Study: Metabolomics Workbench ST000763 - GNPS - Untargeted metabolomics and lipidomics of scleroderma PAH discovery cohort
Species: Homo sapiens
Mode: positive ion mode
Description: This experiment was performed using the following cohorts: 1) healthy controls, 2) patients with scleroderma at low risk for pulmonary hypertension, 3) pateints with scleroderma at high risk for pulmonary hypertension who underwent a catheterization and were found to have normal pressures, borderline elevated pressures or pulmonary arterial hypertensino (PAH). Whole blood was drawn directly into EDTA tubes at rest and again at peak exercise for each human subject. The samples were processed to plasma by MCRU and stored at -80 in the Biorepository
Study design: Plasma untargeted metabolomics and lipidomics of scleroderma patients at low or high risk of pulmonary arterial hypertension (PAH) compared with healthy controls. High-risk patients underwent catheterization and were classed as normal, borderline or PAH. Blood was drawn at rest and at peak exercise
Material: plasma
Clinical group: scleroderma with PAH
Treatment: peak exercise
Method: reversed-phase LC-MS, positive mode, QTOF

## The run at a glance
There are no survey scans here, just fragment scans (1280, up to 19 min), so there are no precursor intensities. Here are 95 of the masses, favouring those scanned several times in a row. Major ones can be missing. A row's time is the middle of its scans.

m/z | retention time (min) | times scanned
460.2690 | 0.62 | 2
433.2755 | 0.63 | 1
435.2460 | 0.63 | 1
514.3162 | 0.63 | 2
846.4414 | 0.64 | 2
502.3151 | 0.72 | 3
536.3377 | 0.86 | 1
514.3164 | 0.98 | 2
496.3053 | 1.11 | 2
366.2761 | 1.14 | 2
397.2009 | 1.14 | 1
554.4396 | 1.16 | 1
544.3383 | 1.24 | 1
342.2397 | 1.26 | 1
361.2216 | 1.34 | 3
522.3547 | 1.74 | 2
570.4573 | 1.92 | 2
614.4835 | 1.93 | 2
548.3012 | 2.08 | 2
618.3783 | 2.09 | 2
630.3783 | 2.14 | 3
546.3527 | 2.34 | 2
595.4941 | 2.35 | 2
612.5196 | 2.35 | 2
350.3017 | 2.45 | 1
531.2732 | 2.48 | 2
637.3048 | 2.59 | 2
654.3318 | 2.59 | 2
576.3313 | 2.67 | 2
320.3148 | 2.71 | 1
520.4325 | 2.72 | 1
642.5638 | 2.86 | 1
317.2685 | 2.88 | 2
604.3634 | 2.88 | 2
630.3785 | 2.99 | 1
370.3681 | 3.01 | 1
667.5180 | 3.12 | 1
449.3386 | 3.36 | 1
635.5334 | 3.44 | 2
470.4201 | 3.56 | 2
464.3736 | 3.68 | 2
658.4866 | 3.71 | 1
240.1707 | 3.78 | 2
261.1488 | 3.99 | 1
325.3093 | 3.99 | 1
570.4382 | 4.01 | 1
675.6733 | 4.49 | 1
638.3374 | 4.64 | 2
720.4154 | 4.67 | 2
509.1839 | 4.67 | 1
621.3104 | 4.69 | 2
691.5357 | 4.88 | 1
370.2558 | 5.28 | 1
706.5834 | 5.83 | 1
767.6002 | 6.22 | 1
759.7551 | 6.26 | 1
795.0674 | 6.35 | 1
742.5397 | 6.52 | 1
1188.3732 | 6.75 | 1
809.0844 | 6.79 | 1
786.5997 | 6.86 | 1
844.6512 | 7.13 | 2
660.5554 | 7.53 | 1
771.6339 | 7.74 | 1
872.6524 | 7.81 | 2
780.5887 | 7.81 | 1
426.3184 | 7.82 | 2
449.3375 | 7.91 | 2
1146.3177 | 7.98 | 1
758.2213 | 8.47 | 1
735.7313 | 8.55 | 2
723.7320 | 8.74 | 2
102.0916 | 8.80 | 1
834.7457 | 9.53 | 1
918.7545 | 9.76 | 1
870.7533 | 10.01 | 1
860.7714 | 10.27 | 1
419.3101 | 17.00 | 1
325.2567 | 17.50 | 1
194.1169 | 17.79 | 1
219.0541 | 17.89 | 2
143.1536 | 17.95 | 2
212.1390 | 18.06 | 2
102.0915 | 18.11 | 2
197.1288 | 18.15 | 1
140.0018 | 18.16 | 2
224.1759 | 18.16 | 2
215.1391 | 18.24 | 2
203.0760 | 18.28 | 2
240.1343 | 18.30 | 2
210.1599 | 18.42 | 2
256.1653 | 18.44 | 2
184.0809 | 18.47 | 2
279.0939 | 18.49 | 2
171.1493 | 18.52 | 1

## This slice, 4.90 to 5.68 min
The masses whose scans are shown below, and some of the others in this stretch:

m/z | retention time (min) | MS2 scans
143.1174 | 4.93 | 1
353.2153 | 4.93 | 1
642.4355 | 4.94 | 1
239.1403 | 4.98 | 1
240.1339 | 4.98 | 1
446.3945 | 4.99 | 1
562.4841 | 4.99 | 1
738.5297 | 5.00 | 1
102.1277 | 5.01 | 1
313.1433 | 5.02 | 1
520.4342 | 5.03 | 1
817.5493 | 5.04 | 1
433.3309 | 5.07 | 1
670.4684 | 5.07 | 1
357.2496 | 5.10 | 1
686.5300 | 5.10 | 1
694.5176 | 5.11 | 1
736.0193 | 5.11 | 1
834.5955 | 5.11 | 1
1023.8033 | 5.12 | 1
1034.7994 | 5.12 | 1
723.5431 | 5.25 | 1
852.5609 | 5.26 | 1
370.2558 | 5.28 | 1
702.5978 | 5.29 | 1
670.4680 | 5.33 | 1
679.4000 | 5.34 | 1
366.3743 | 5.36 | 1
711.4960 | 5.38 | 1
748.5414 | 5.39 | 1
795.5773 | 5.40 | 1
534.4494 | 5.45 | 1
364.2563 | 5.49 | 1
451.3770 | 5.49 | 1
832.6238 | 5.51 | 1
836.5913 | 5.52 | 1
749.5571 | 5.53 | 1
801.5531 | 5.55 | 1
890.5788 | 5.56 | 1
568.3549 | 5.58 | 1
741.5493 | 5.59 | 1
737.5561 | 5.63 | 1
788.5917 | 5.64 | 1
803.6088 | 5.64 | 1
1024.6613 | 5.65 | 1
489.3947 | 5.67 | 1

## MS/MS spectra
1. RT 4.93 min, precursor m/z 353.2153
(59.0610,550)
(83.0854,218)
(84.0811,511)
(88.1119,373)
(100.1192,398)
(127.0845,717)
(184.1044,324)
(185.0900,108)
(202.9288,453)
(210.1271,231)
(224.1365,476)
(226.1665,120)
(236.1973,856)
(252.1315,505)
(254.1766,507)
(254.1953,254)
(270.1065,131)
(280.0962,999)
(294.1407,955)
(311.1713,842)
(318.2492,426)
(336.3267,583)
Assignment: Neutral losses: C3H9N to 294.1407. Small ions: 88.1119 C5H14N+, 84.0811 C5H10N+, 83.0854 C6H11+, 59.0610 C2H7N2+. Often a marker: 84.0811 (lysine or pipecolate immonium); isomers are possible.

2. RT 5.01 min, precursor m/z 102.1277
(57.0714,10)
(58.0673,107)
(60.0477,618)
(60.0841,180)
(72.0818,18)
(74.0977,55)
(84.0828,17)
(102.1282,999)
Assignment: Ion formula probably C6H16N+.

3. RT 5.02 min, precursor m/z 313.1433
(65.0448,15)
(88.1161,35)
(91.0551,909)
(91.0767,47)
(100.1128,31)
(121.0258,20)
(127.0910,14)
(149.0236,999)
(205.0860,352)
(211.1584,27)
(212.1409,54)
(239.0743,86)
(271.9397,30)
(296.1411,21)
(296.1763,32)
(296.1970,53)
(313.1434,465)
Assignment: Likely Benzyl butyl phthalate, CCCCOC(=O)c1ccccc1C(=O)OCc1ccccc1 or a close isomer (C19H20O4, [M+H]+).
Possible structures for C19H20O4 [M+H]+ (probability): Benzyl butyl phthalate, CCCCOC(=O)c1ccccc1C(=O)OCc1ccccc1 45%; something else 55%
Peak assignments: 91.0551 C7H7+; 149.0236 C8H5O3+; 205.0860 C12H13O3+; 313.1434 C19H21O4+ (precursor)

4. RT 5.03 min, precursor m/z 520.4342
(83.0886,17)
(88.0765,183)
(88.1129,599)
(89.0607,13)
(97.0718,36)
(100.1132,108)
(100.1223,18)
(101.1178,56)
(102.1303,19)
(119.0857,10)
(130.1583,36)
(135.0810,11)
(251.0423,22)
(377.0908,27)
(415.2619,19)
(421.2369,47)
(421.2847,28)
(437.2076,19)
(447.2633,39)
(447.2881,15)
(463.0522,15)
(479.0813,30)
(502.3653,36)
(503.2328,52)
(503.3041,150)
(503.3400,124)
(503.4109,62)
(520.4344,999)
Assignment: Ion formula probably C30H59NNaO4+. This ion alone may not settle the call.
Peak assignments: 88.0765 C4H10NO+; 88.1129 C5H14N+; 130.1583 C8H20N+; 520.4344 C30H59NNaO4+ (precursor)

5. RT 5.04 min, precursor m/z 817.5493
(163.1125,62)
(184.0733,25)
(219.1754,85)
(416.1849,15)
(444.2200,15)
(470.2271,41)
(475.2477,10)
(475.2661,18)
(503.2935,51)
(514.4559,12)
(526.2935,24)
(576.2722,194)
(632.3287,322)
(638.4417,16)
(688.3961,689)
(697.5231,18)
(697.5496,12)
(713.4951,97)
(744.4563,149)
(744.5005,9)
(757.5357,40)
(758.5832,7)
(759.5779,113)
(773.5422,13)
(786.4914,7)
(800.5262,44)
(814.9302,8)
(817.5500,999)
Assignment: Ion formula probably C48H73N4O7+. This scan alone may not settle the call.
Peak assignments: 163.1125 C11H15O+; 219.1754 C15H23O+; 470.2271 C25H32N3O6+; 503.2935 C31H39N2O4+; 576.2722 C32H38N3O7+; 688.3961 C40H54N3O7+; 713.4951 C41H67N3O7+•; 744.4563 C44H62N3O7+ (loss of C4H11N); 817.5500 C48H73N4O7+ (precursor)

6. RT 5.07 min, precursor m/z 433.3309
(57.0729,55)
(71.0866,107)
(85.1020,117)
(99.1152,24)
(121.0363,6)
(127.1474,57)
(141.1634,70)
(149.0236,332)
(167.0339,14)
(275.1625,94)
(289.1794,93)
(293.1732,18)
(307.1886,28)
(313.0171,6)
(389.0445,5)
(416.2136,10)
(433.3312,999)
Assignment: C27H45O4+; most likely C27H44O4 as [M+H]+. No structure assigned.
Peak assignments: 85.1020 C6H13+; 127.1474 C9H19+; 141.1634 C10H21+; 149.0236 C8H5O3+; 167.0339 C8H7O4+; 275.1625 C17H23O3+; 289.1794 C18H25O3+; 293.1732 C17H25O4+; 307.1886 C18H27O4+; 433.3312 C27H45O4+ (precursor)

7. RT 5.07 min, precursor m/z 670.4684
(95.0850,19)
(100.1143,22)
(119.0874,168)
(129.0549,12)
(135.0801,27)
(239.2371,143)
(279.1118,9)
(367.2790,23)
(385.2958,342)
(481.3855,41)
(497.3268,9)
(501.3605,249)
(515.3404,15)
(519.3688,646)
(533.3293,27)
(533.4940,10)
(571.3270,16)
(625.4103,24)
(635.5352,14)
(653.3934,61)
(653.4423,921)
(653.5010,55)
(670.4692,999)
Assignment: Ion formula probably C40H64NO7+.
Peak assignments: 239.2371 C16H31O+; 385.2958 C22H41O5+; 481.3855 C29H53O5+; 501.3605 C31H49O5+; 519.3688 C31H51O6+; 653.4423 C40H61O7+ (loss of NH3); 670.4692 C40H64NO7+ (precursor)

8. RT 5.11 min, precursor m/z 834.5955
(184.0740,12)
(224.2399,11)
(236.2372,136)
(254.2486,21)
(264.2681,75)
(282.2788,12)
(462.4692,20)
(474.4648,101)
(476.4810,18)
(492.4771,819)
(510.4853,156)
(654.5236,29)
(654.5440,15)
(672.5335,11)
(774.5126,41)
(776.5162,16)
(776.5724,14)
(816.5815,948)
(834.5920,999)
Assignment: A weak lead: Hex2Cer 32:1;O2, C44H83NO13, [M+H]+.
Peak assignments: 236.2372 C16H30N+; 264.2681 C18H34N+; 474.4648 C32H60NO+; 492.4771 C32H62NO2+; 510.4853 C32H64NO3+; 816.5815 C44H82NO12+ (loss of H2O); 834.5920 C44H84NO13+ (precursor)

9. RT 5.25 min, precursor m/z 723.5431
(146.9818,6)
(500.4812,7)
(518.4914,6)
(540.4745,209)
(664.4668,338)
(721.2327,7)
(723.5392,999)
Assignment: A weak lead: SM 34:2;O2, C39H77N2O6P, [M+Na]+.
Peak assignments: 664.4668 C36H68NNaO6P+ (loss of C3H9N); 723.5392 C39H77N2NaO6P+ (precursor)

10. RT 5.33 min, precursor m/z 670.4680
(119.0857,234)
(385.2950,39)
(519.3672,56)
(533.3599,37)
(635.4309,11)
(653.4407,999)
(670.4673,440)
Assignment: C40H64NO7+; most likely C40H60O7 as [M+NH4]+. No structure assigned.
Peak assignments: 119.0857 C9H11+; 519.3672 C31H51O6+; 653.4407 C40H61O7+ (loss of NH3); 670.4673 C40H64NO7+ (precursor)

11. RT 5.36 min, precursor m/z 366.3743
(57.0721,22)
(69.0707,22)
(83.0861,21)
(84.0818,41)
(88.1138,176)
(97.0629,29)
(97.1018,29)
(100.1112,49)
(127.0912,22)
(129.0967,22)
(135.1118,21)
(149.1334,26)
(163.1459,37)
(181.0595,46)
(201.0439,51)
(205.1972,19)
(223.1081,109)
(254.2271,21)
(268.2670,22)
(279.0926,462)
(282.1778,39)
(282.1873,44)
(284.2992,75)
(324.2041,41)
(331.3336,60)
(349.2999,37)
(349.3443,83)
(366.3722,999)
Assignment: Ion formula probably C24H48NO+.

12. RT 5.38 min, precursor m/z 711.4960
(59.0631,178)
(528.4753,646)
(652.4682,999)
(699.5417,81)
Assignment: Ion formula probably C42H67N2O7+. This ion alone may not settle the call.
Peak assignments: 528.4753 C35H62NO2+; 652.4682 C41H64O6+•

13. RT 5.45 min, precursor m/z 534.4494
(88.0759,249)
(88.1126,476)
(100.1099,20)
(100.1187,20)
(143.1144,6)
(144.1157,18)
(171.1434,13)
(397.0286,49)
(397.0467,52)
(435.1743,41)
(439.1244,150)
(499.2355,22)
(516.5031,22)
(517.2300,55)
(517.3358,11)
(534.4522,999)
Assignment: Ion formula probably C33H60NO4+. This scan alone may not settle the call.
Peak assignments: 88.0759 C4H10NO+; 88.1126 C5H14N+; 534.4522 C33H60NO4+ (precursor)

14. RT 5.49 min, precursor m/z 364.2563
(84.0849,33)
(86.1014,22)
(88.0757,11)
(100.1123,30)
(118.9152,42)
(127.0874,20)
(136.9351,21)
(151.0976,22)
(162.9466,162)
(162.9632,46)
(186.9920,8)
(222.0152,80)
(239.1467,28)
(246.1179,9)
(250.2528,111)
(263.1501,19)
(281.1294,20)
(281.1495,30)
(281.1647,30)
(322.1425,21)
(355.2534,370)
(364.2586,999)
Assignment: Small ions: 127.0874 C6H11N2O+, 100.1123 C6H14N+.

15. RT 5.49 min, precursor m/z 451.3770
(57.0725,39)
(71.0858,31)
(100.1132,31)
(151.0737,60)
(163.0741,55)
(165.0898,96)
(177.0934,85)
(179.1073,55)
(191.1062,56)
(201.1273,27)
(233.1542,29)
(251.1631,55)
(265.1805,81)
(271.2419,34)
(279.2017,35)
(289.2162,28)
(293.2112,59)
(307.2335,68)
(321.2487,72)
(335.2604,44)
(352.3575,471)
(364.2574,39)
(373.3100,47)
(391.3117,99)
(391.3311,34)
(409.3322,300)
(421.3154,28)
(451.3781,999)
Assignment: Neutral losses: C3H6 to 409.3322. Small ions: 71.0858 C5H11+.

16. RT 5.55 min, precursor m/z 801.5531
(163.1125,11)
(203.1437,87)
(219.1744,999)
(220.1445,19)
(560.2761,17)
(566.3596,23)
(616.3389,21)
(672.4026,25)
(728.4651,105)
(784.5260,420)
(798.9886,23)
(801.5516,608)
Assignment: [M+NH4]+ of C48H69N3O6; best candidate, uncertain: Irganox 3114, CC(C)(C)c1cc(Cn2c(=O)n(Cc3cc(C(C)(C)C)c(O)c(C(C)(C)C)c3)c(=O)n(Cc3cc(C(C)(C)C)c(O)c(C(C)(C)C)c3)c2=O)cc(C(C)(C)C)c1O.
Possible structures for C48H69N3O6 [M+NH4]+ (probability): Irganox 3114, CC(C)(C)c1cc(Cn2c(=O)n(Cc3cc(C(C)(C)C)c(O)c(C(C)(C)C)c3)c(=O)n(Cc3cc(C(C)(C)C)c(O)c(C(C)(C)C)c3)c2=O)cc(C(C)(C)C)c1O 66%; something else 34%
Peak assignments: 203.1437 C14H19O+; 219.1744 C15H23O+; 728.4651 C44H62N3O6+ (loss of C4H11N); 784.5260 C48H70N3O6+ (loss of NH3); 801.5516 C48H73N4O6+ (precursor)

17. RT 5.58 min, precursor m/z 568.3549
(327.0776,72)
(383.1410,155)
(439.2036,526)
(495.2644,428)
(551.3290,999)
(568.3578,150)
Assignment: C34H51NO4P+; most likely C34H47O4P as [M+NH4]+. No structure assigned.
Possible structures for C34H47O4P [M+NH4]+ (probability): bis(2,4-ditert-butylphenyl) phenyl phosphate, CC(C)(C)c1ccc(OP(=O)(Oc2ccccc2)Oc2ccc(C(C)(C)C)cc2C(C)(C)C)c(C(C)(C)C)c1 22%; CC(C)(C)c1ccc(OP(=O)(Oc2ccc(C(C)(C)C)cc2)Oc2ccc(C(C)(C)C)cc2C(C)(C)C)cc1 (in silico) 12%; something else 66%
Peak assignments: 327.0776 C18H16O4P+; 383.1410 C22H24O4P+; 439.2036 C26H32O4P+; 495.2644 C30H40O4P+ (loss of C4H11N); 551.3290 C34H48O4P+ (loss of NH3); 568.3578 C34H51NO4P+ (precursor)

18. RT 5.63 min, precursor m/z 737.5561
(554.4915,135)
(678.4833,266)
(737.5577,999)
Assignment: C40H79N2NaO6P+; most likely C40H79N2O6P as [M+Na]+. No structure assigned.
Peak assignments: 678.4833 C37H70NNaO6P+ (loss of C3H9N); 737.5577 C40H79N2NaO6P+ (precursor)

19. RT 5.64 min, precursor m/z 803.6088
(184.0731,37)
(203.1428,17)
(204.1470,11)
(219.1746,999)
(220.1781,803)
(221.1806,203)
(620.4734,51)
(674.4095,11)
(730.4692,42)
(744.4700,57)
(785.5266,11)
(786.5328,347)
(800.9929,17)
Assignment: A weak lead: SM 42:7;O2, C47H83N2O6P, [M+H]+. This ion alone may not settle the call.
Peak assignments: 219.1746 C15H23O+

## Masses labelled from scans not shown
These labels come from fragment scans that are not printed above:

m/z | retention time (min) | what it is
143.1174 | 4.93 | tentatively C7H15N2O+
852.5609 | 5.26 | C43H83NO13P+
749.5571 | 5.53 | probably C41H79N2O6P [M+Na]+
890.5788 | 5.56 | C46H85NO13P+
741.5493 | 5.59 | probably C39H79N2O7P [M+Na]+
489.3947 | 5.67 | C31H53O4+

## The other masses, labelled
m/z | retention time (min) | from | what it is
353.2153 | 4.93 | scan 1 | not assigned
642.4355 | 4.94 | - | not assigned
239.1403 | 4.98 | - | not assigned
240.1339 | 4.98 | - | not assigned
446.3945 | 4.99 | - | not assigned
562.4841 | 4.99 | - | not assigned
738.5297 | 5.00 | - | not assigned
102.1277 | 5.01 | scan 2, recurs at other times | tentatively C6H16N+ (perhaps background, or a peak's tail)
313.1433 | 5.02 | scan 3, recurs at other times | likely Benzyl butyl phthalate or an isomer, C19H20O4 [M+H]+, usually a lab contaminant (perhaps background, or a peak's tail)
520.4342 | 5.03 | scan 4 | tentatively C30H59NNaO4+
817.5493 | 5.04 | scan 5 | tentatively C48H73N4O7+
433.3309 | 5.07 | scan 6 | probably C27H44O4 [M+H]+
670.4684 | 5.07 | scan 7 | tentatively C40H64NO7+
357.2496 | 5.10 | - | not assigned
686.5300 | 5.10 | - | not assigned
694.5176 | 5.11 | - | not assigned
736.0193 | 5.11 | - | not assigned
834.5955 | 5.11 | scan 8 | tentatively Hex2Cer 32:1;O2, C44H83NO13 [M+H]+
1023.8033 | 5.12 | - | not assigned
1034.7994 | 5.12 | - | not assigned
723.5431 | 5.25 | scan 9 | tentatively SM 34:2;O2, C39H77N2O6P [M+Na]+
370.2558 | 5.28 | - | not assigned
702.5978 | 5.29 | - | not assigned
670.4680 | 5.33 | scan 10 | probably C40H60O7 [M+NH4]+
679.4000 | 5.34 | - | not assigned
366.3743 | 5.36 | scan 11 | tentatively C24H48NO+
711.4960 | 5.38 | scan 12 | tentatively C42H67N2O7+
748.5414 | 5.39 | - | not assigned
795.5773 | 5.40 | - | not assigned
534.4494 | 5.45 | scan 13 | tentatively C33H60NO4+
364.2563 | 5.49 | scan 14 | not assigned
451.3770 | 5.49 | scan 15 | not assigned
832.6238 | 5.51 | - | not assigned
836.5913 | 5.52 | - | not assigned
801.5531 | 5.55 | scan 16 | tentatively Irganox 3114, C48H69N3O6 [M+NH4]+, usually a lab contaminant
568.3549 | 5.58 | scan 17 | probably C34H47O4P [M+NH4]+
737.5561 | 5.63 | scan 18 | probably C40H79N2O6P [M+Na]+
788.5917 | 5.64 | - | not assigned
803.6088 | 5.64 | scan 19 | tentatively SM 42:7;O2, C47H83N2O6P [M+H]+
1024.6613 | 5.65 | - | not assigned